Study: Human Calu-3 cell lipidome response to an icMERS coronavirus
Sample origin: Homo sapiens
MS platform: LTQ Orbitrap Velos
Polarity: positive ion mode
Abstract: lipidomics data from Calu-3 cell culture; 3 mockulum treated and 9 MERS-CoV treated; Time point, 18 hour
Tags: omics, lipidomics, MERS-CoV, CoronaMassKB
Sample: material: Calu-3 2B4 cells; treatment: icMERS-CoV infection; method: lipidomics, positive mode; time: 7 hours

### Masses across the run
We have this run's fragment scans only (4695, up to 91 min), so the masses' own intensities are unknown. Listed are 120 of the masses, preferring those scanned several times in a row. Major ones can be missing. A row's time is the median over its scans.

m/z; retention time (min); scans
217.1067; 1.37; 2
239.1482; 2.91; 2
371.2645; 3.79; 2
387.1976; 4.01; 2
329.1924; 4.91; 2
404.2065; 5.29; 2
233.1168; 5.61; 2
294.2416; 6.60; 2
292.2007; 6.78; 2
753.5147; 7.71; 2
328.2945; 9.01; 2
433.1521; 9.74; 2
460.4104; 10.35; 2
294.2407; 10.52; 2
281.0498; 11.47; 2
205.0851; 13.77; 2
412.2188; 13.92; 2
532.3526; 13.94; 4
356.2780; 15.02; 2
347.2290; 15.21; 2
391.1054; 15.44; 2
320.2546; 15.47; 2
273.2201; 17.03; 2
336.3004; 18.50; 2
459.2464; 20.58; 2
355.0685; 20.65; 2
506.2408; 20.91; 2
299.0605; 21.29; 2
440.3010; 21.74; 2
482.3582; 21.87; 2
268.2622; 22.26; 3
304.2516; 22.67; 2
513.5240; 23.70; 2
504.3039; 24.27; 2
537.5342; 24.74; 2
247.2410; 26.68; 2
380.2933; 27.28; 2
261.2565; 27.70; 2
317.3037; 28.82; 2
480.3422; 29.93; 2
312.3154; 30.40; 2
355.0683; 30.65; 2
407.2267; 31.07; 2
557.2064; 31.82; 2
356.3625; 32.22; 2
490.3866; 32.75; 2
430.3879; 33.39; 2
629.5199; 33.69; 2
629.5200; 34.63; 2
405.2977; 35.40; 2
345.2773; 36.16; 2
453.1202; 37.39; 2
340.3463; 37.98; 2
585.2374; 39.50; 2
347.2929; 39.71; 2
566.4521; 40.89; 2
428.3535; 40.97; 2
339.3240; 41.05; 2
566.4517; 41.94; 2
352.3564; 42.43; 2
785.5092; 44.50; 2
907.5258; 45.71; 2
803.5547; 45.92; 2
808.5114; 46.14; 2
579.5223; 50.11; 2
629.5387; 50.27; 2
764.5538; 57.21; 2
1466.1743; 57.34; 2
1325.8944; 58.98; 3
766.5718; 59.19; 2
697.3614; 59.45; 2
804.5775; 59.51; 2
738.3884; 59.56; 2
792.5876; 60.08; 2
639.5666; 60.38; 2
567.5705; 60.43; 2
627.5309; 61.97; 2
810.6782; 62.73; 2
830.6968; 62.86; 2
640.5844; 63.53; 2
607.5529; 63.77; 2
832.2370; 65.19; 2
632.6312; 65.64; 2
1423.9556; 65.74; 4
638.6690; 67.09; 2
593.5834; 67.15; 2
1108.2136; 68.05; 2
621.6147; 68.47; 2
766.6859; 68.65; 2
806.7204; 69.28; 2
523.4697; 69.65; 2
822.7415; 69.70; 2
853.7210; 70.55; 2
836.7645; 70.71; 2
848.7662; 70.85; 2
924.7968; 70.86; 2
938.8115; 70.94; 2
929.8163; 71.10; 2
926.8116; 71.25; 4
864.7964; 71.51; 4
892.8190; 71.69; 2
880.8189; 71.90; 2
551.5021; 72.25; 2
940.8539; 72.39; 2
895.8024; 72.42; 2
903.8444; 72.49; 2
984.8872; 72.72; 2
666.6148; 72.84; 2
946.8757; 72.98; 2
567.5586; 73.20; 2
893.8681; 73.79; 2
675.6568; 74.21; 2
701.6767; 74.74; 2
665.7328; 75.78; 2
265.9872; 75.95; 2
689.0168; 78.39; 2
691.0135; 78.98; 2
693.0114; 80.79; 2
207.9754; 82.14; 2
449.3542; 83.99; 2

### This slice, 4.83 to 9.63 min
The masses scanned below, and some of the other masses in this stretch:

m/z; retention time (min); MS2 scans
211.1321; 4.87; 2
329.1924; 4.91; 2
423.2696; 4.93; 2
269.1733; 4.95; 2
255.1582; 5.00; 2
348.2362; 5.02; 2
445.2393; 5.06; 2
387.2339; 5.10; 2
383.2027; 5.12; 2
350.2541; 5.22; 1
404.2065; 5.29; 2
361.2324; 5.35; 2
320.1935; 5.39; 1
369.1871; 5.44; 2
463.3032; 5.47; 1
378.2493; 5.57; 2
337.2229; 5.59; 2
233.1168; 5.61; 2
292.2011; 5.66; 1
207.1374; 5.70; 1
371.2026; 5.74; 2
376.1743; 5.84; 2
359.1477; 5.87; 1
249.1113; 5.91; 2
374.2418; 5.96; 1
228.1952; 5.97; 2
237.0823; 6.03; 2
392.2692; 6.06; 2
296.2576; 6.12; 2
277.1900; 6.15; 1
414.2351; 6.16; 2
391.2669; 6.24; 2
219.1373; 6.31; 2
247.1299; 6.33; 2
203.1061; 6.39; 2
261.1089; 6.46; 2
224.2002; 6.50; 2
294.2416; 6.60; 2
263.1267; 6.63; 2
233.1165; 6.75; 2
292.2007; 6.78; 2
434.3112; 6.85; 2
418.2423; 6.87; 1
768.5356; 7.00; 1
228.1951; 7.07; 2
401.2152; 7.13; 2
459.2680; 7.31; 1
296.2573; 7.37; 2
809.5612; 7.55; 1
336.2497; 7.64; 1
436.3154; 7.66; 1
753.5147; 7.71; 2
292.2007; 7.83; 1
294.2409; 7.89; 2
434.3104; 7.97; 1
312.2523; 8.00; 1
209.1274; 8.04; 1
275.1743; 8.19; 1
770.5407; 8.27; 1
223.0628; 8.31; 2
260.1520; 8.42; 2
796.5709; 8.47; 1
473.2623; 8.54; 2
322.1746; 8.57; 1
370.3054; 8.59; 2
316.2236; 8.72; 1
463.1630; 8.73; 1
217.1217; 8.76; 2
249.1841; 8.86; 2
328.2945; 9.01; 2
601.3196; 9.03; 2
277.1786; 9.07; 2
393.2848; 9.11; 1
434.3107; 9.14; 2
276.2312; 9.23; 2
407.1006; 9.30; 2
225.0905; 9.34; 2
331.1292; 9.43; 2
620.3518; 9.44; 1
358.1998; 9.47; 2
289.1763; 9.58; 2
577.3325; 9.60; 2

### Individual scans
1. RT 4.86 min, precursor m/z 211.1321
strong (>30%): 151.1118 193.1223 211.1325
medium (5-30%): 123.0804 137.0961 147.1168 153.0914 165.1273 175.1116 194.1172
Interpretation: The ion is C12H19O3+. Estimated probability 1.00.
Assigned peaks: m/z 123.0804 C8H11O+ (loss of C4H8O2); m/z 137.0961 C9H13O+ (loss of C3H6O2); m/z 147.1168 C11H15+ (loss of CH2O2 + H2O); m/z 151.1118 C10H15O+ (loss of C2H4O2); m/z 153.0914 C9H13O2+ (loss of C3H6O); m/z 165.1273 C11H17O+ (loss of CH2O2); m/z 175.1116 C12H15O+ (loss of 2 H2O); m/z 193.1223 C12H17O2+ (loss of H2O); m/z 211.1325 C12H19O3+ precursor

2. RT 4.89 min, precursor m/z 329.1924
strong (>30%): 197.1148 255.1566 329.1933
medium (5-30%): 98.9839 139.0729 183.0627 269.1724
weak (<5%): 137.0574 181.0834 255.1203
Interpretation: Mass differences fit C2H4O2 to 269.1724. Candidate ion formulas, none certain: C15H30NaO6+ 0.21. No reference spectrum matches.

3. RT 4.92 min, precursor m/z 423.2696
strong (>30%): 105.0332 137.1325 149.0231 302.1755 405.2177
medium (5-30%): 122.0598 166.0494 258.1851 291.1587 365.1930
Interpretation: By mass alone: 137.1325 C10H17+, 122.0598 C7H8NO+. No confident formula. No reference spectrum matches.

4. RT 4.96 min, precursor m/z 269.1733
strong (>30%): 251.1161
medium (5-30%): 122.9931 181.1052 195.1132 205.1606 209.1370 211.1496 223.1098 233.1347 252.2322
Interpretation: The ion is C15H25O4+. A better scan would help confirm this. Much of the strong signal is not assigned to this ion.

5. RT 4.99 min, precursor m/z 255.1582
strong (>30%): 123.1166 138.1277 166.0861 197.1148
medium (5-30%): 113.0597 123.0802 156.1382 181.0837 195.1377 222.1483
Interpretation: Best ion formula, uncertain: C14H23O4+.

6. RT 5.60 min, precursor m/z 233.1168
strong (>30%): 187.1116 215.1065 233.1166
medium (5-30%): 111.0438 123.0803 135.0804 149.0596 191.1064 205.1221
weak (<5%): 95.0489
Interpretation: Likely formula C14H16O3 ([M+H]+, ion C14H17O3+). Estimated probability 0.70.
Assigned peaks: m/z 95.0489 C6H7O+ (loss of C8H10O2); m/z 111.0438 C6H7O2+ (loss of C8H10O); m/z 123.0803 C8H11O+ (loss of C6H6O2); m/z 135.0804 C9H11O+ (loss of C5H6O2); m/z 149.0596 C9H9O2+ (loss of C5H8O); m/z 187.1116 C13H15O+ (loss of CH2O2); m/z 191.1064 C12H15O2+ (loss of C2H2O); m/z 205.1221 C13H17O2+ (loss of CO); m/z 215.1065 C14H15O2+ (loss of H2O); m/z 233.1166 C14H17O3+ precursor

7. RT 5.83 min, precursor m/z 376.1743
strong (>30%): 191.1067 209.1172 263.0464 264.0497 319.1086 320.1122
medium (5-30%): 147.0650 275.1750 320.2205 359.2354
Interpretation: Best ion formula, uncertain: C20H26NO6+. A better scan would help confirm this. Estimated probability 0.80.
Assigned peaks: m/z 147.0650 C6H11O4+; m/z 191.1067 C12H15O2+ (loss of C8H11NO4); m/z 209.1172 C12H17O3+ (loss of C8H9NO3); m/z 264.0497 C12H10NO6+ (loss of C8H16); m/z 320.1122 C16H18NO6+ (loss of C4H8)

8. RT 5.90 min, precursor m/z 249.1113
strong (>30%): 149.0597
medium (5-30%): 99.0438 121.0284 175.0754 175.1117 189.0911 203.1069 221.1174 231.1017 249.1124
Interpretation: The ion is C14H17O4+. Estimated probability 1.00.
Assigned peaks: m/z 99.0438 C5H7O2+ (loss of C9H10O2); m/z 121.0284 C7H5O2+ (loss of C7H12O2); m/z 149.0597 C9H9O2+ (loss of C5H8O2); m/z 175.0754 C11H11O2+ (loss of C3H6O2); m/z 175.1117 C12H15O+ (loss of C2H2O3); m/z 189.0911 C12H13O2+ (loss of C2H4O2); m/z 203.1069 C13H15O2+ (loss of CH2O2); m/z 221.1174 C13H17O3+ (loss of CO); m/z 231.1017 C14H15O3+ (loss of H2O); m/z 249.1124 C14H17O4+ precursor

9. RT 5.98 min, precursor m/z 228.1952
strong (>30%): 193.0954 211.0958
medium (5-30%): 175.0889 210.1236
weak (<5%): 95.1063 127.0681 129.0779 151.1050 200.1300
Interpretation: Best ion formula, uncertain: C13H26NO2+. A better scan would help confirm this. Much of the strong signal is not assigned to this ion.

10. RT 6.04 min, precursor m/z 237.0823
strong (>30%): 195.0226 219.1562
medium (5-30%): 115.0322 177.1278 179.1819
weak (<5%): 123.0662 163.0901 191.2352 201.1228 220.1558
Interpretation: Reads as inorganic or metal-containing ion. A better scan would help confirm this. Estimated probability 0.91.

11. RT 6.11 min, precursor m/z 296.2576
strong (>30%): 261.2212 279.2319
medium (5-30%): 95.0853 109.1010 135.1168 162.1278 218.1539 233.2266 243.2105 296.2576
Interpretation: The ion is C18H34NO2+. Estimated probability 1.00.
Assigned peaks: m/z 95.0853 C7H11+; m/z 109.1010 C8H13+ (loss of C10H21NO2); m/z 135.1168 C10H15+ (loss of C8H19NO2); m/z 162.1278 C11H16N+; m/z 233.2266 C17H29+ (loss of CH5NO2); m/z 243.2105 C18H27+ (loss of 2 H2O + NH3); m/z 261.2212 C18H29O+ (loss of H2O + NH3); m/z 279.2319 C18H31O2+ (loss of NH3); m/z 296.2576 C18H34NO2+ precursor

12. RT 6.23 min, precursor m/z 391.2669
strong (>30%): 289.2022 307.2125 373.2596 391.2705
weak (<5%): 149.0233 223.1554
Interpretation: Likely formula C21H34N4O3 ([M+H]+, ion C21H35N4O3+). Estimated probability 0.93.
Structure candidates for C21H34N4O3 [M+H]+, most likely first: CCCCC(=O)Nc1cc(NC(=O)CCCC)c(NC(=O)CCCC)cc1N (in silico) 13%; CC(C)(C)C(=O)Nc1cc(NC(=O)C(C)(C)C)c(NC(=O)C(C)(C)C)cc1N (in silico) 5%; none of these 82%
Assigned peaks: m/z 149.0233 C8H5O3+; m/z 289.2022 C16H25N4O+ (loss of C5H10O2); m/z 307.2125 C16H27N4O2+ (loss of C5H8O); m/z 373.2596 C21H33N4O2+ (loss of H2O); m/z 391.2705 C21H35N4O3+ precursor

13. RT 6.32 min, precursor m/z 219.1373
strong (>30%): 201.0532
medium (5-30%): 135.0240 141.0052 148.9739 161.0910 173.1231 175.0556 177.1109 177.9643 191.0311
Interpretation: The ion is C14H19O2+. A better scan would help confirm this. Much of the strong signal is not assigned to this ion.

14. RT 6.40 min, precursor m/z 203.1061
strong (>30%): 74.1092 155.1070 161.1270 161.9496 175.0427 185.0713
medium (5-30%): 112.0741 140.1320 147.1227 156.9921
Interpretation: By mass alone: 155.1070 C9H15O2+. No confident formula. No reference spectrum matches.

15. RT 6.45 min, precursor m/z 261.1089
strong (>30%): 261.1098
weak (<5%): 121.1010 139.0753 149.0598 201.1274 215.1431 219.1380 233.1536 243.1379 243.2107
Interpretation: Best ion formula, uncertain: C13H18NaO4+. This ion alone may not settle the call.

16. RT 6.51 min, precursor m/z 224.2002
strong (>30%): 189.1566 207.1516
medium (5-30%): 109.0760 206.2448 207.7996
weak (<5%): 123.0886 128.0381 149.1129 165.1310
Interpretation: Best ion formula, uncertain: C14H26NO+. A better scan would help confirm this. Much of the strong signal is not assigned to this ion.

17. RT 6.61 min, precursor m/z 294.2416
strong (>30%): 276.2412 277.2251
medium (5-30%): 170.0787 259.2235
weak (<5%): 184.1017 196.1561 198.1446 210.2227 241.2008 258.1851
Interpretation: The ion is C18H32NO2+. A better scan would help confirm this. Much of the strong signal is not assigned to this ion.

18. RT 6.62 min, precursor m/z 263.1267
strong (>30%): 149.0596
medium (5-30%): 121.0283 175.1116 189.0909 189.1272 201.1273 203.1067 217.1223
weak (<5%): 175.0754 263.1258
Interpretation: The ion is C15H19O4+. Estimated probability 1.00.
Assigned peaks: m/z 121.0283 C7H5O2+ (loss of C8H14O2); m/z 149.0596 C9H9O2+ (loss of C6H10O2); m/z 175.0754 C11H11O2+ (loss of C4H8O2); m/z 175.1116 C12H15O+ (loss of C3H4O3); m/z 189.0909 C12H13O2+ (loss of C3H6O2); m/z 189.1272 C13H17O+ (loss of C2H2O3); m/z 201.1273 C14H17O+ (loss of CH2O3); m/z 203.1067 C13H15O2+ (loss of C2H4O2); m/z 217.1223 C14H17O2+ (loss of CH2O2); m/z 263.1258 C15H19O4+ precursor

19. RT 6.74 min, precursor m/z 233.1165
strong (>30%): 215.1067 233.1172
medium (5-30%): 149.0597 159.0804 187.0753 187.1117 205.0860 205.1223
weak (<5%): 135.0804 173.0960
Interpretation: The ion is C14H17O3+. Estimated probability 0.99.
Assigned peaks: m/z 135.0804 C9H11O+ (loss of C5H6O2); m/z 149.0597 C9H9O2+ (loss of C5H8O); m/z 159.0804 C11H11O+ (loss of C3H6O2); m/z 173.0960 C12H13O+ (loss of C2H4O2); m/z 187.0753 C12H11O2+ (loss of C2H6O); m/z 187.1117 C13H15O+ (loss of CH2O2); m/z 205.0860 C12H13O3+ (loss of C2H4); m/z 205.1223 C13H17O2+ (loss of CO); m/z 215.1067 C14H15O2+ (loss of H2O); m/z 233.1172 C14H17O3+ precursor

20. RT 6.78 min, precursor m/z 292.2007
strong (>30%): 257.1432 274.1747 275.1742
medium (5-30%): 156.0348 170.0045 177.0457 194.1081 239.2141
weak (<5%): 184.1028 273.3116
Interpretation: Best ion formula, uncertain: C16H26N3O2+. Much of the strong signal is not assigned to this ion.

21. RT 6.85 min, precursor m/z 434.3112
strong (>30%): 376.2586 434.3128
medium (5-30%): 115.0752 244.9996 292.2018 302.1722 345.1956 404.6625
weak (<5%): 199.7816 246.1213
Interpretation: Best ion formula, uncertain: C23H40N5O3+. A better scan would help confirm this. Estimated probability 0.71.
Assigned peaks: m/z 115.0752 C6H11O2+; m/z 292.2018 C16H26N3O2+ (loss of C7H14N2O); m/z 376.2586 C21H34N3O3+ (loss of C2H6N2); m/z 434.3128 C23H40N5O3+ precursor

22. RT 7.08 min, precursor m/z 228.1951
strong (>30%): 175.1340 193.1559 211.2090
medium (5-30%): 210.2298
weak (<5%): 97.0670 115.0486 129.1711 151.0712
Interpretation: Best ion formula, uncertain: C13H26NO2+.

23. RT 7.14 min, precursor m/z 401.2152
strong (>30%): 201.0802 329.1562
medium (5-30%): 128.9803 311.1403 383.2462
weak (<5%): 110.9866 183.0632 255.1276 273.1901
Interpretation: The ion is C20H33O8+. A better scan would help confirm this. Much of the strong signal is not assigned to this ion.

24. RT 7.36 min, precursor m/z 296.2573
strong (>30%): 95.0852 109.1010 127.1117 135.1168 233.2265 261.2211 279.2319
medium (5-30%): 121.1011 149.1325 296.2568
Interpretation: The ion is C18H34NO2+. Estimated probability 1.00.
Assigned peaks: m/z 95.0852 C7H11+; m/z 109.1010 C8H13+ (loss of C10H21NO2); m/z 121.1011 C9H13+ (loss of C9H21NO2); m/z 127.1117 C8H15O+ (loss of C10H19NO); m/z 135.1168 C10H15+ (loss of C8H19NO2); m/z 149.1325 C11H17+ (loss of C7H17NO2); m/z 233.2265 C17H29+ (loss of CH5NO2); m/z 261.2211 C18H29O+ (loss of H2O + NH3); m/z 279.2319 C18H31O2+ (loss of NH3); m/z 296.2568 C18H34NO2+ precursor

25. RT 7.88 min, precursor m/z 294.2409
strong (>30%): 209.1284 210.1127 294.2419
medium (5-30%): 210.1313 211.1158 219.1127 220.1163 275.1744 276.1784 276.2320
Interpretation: Best ion formula, uncertain: C18H32NO2+. A better scan would help confirm this.

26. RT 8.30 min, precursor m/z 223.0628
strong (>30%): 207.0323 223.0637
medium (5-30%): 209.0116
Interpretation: Reads as siloxane background ion. A better scan would help confirm this. Estimated probability 0.93.

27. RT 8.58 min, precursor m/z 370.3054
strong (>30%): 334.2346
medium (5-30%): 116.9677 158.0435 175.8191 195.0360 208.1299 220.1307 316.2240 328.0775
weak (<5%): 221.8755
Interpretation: Best ion formula, uncertain: C20H40N3O3+. A better scan would help confirm this. Much of the strong signal is not assigned to this ion.

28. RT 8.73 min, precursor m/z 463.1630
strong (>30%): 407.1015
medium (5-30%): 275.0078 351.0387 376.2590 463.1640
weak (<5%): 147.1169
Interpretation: Mass differences fit C4H8 to 407.1015. Candidate ion formulas, none certain: C20H33O8P2+ 0.17. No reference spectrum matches.

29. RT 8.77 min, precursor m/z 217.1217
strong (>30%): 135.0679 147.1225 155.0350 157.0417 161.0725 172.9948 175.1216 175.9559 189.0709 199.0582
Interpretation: The ion is C14H17O2+. A better scan would help confirm this. Much of the strong signal is not assigned to this ion.

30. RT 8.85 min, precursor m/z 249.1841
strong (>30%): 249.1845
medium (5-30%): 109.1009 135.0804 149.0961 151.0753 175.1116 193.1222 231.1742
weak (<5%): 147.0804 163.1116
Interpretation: The ion is C16H25O2+. Estimated probability 1.00.
Assigned peaks: m/z 109.1009 C8H13+ (loss of C8H12O2); m/z 135.0804 C9H11O+ (loss of C7H14O); m/z 147.0804 C10H11O+ (loss of C6H14O); m/z 149.0961 C10H13O+ (loss of C6H12O); m/z 151.0753 C9H11O2+ (loss of C7H14); m/z 163.1116 C11H15O+ (loss of C5H10O); m/z 175.1116 C12H15O+ (loss of C4H10O); m/z 193.1222 C12H17O2+ (loss of C4H8); m/z 231.1742 C16H23O+ (loss of H2O); m/z 249.1845 C16H25O2+ precursor

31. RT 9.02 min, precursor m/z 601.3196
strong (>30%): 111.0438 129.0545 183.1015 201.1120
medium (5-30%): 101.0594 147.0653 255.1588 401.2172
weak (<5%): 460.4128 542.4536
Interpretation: [M+H]+ of C30H48O12, probably (AA-BD)3 cyclic, O=C1CCCCC(=O)OCCCCOC(=O)CCCCC(=O)OCCCCOC(=O)CCCCC(=O)OCCCCO1. Estimated probability 0.81. Class: Carboxylic acids and derivatives.
Structure candidates for C30H48O12 [M+H]+, most likely first: (AA-BD)3 cyclic, O=C1CCCCC(=O)OCCCCOC(=O)CCCCC(=O)OCCCCOC(=O)CCCCC(=O)OCCCCO1 81%; none of these 19%
Assigned peaks: m/z 101.0594 C5H9O2+; m/z 111.0438 C6H7O2+; m/z 129.0545 C6H9O3+; m/z 147.0653 C6H11O4+; m/z 183.1015 C10H15O3+; m/z 201.1120 C10H17O4+; m/z 255.1588 C14H23O4+; m/z 401.2172 C20H33O8+

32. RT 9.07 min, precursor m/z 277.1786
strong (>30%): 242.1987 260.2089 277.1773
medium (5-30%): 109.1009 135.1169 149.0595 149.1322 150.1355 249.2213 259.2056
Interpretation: Likely formula C17H24O3 ([M+H]+, ion C17H25O3+).

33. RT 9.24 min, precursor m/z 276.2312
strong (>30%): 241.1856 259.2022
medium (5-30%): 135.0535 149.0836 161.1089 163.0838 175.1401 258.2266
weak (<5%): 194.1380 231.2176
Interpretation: The ion is C18H30NO+. A better scan would help confirm this.

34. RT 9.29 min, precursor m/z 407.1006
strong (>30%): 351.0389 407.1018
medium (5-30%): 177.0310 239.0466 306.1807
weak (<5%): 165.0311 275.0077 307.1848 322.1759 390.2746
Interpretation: Best ion formula, uncertain: C16H25O8P2+. Estimated probability 0.61.
Structure candidates for C16H24O8P2 [M+H]+, most likely first: COP1(=O)OCC2(CO1)COP(=O)(Oc1ccc(C(C)(C)C)cc1)OC2 (in silico) 14%; none of these 86%
Assigned peaks: m/z 165.0311 C5H10O4P+; m/z 177.0310 C6H10O4P+; m/z 239.0466 C11H12O4P+ (loss of C5H13O4P); m/z 275.0077 C6H13O8P2+ (loss of C10H12); m/z 351.0389 C12H17O8P2+ (loss of C4H8); m/z 407.1018 C16H25O8P2+ precursor

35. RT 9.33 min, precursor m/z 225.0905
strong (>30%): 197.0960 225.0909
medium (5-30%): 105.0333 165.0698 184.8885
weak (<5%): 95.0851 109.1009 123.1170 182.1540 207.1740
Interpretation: Tentatively methyl 2-hydroxy-2,2-diphenylacetate, COC(=O)C(O)(c1ccccc1)c1ccccc1 (C15H14O3, [M+H-H2O]+). Estimated probability 0.67.
Structure candidates for C15H14O3 [M+H-H2O]+, most likely first: methyl 2-hydroxy-2,2-diphenylacetate, COC(=O)C(O)(c1ccccc1)c1ccccc1 67%; none of these 33%
Assigned peaks: m/z 105.0333 C7H5O+ (loss of C8H8O); m/z 165.0698 C13H9+ (loss of C2H4O2); m/z 197.0960 C14H13O+ (loss of CO); m/z 225.0909 C15H13O2+ precursor

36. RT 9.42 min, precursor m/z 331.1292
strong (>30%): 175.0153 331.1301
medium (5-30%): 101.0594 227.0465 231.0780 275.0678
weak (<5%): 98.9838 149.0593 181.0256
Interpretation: Best ion formula, uncertain: C15H24O6P+. Estimated probability 0.50.
Structure candidates for C15H23O6P [M+H]+, most likely first: CCCCOP(=O)(OCC1(CO)COC1)Oc1ccccc1 (in silico) 15%; none of these 85%
Assigned peaks: m/z 101.0594 C5H9O2+; m/z 175.0153 C6H8O4P+ (loss of C9H16O2); m/z 227.0465 C10H12O4P+ (loss of C5H12O2); m/z 231.0780 C10H16O4P+ (loss of C5H8O2); m/z 275.0678 C11H16O6P+ (loss of C4H8); m/z 331.1301 C15H24O6P+ precursor

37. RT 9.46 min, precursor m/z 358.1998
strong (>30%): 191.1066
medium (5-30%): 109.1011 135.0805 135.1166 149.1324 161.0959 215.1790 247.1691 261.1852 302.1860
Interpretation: [M+NH4]+ of C21H24O4, probably Bisphenol A diglycidyl ether, CC(C)(c1ccc(OCC2CO2)cc1)c1ccc(OCC2CO2)cc1. Estimated probability 0.81. Class: Benzene and substituted derivatives. A better scan would help confirm this.
Structure candidates for C21H24O4 [M+NH4]+, most likely first: Bisphenol A diglycidyl ether, CC(C)(c1ccc(OCC2CO2)cc1)c1ccc(OCC2CO2)cc1 81%; none of these 19%
Assigned peaks: m/z 109.1011 C8H13+; m/z 135.0805 C9H11O+; m/z 135.1166 C10H15+; m/z 149.1324 C11H17+; m/z 161.0959 C11H13O+ (loss of C10H15NO3); m/z 191.1066 C12H15O2+ from *C(C)(C)c1ccc(OCC2CO2)cc1; m/z 215.1790 C16H23+ (loss of C5H5NO4); m/z 247.1691 C16H23O2+ (loss of C5H5NO2); m/z 261.1852 C17H25O2+ (loss of C4H3NO2)

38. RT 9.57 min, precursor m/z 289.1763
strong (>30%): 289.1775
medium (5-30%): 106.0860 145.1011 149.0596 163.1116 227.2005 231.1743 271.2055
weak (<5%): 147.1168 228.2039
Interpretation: By mass alone: 163.1116 C11H15O+, 147.1168 C11H15+, 106.0860 C4H12NO2+. No confident formula. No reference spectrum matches.

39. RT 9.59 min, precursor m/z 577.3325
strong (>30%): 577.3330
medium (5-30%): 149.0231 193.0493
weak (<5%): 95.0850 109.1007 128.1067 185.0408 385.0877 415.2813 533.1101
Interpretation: Best ion formula, uncertain: C30H50NaO9+. A better scan would help confirm this. Estimated probability 0.70.
Assigned peaks: m/z 95.0850 C7H11+; m/z 109.1007 C8H13+; m/z 149.0231 C8H5O3+; m/z 193.0493 C10H9O4+; m/z 415.2813 C24H40NaO4+ (loss of C6H10O5); m/z 577.3330 C30H50NaO9+ precursor

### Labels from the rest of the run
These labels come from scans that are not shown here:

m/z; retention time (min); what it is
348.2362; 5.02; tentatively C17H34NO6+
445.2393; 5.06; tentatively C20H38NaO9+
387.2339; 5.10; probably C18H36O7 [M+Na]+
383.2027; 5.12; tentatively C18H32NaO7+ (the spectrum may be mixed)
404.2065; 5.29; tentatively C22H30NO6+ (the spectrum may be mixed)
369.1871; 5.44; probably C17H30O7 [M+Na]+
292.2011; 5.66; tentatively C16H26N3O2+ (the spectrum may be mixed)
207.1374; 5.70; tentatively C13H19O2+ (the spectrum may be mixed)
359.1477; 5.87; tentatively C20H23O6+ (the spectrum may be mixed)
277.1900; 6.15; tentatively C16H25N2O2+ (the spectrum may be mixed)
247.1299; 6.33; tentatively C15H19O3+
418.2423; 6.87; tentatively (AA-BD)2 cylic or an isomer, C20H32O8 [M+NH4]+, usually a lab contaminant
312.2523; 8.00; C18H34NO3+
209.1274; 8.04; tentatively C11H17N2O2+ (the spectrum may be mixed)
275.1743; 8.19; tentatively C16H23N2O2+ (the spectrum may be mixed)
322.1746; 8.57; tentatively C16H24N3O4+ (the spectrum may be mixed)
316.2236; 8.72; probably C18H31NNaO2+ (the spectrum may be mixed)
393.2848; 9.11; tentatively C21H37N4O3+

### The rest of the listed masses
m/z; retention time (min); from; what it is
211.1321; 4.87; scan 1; C12H19O3+
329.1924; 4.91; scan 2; unknown
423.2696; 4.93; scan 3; unknown
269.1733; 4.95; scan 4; probably C15H25O4+ (the spectrum may be mixed)
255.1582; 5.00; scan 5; tentatively C14H23O4+
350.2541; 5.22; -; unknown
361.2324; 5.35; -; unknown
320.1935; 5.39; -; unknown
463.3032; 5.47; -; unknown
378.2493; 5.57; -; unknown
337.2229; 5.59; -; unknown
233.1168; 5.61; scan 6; probably C14H16O3 [M+H]+
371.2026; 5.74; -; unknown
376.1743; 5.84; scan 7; tentatively C20H26NO6+
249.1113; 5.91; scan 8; C14H17O4+
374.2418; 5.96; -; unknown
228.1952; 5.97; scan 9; tentatively C13H26NO2+ (the spectrum may be mixed)
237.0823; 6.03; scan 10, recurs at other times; probably an inorganic or metal-containing ion (perhaps background, or a peak's tail)
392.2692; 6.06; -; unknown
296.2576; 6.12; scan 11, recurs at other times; C18H34NO2+ (perhaps background, or a peak's tail)
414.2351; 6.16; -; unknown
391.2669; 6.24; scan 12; probably C21H34N4O3 [M+H]+
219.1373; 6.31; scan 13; probably C14H19O2+ (the spectrum may be mixed)
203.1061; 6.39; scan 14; unknown
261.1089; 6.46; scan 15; tentatively C13H18NaO4+
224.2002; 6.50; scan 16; tentatively C14H26NO+ (the spectrum may be mixed)
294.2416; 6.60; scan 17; probably C18H32NO2+ (the spectrum may be mixed)
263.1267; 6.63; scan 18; C15H19O4+
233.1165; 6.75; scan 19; C14H17O3+
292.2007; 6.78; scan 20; tentatively C16H26N3O2+ (the spectrum may be mixed)
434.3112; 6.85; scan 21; tentatively C23H40N5O3+
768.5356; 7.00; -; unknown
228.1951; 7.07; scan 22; tentatively C13H26NO2+
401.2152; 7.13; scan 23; probably C20H33O8+ (the spectrum may be mixed)
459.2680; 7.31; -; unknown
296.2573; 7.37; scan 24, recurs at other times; C18H34NO2+ (perhaps background, or a peak's tail)
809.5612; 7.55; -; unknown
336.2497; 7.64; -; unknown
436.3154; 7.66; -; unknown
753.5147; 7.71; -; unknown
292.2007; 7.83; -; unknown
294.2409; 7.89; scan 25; tentatively C18H32NO2+
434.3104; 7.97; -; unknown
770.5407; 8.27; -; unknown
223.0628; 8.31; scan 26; probably a siloxane background ion
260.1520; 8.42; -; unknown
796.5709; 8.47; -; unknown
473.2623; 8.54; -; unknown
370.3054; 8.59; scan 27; tentatively C20H40N3O3+ (the spectrum may be mixed)
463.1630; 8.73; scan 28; unknown
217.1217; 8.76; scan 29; probably C14H17O2+ (the spectrum may be mixed)
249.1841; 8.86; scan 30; C16H25O2+
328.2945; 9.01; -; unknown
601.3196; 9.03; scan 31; likely (AA-BD)3 cyclic, C30H48O12 [M+H]+, usually a lab contaminant
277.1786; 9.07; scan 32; probably C17H24O3 [M+H]+
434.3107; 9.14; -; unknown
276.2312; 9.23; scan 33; probably C18H30NO+
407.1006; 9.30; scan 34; tentatively C16H25O8P2+
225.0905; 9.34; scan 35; tentatively methyl 2-hydroxy-2,2-diphenylacetate, C15H14O3 [M+H-H2O]+
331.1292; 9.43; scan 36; tentatively C15H24O6P+
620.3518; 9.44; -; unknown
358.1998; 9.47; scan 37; likely Bisphenol A diglycidyl ether, C21H24O4 [M+NH4]+, usually a lab contaminant
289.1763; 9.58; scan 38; unknown
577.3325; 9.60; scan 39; tentatively C30H50NaO9+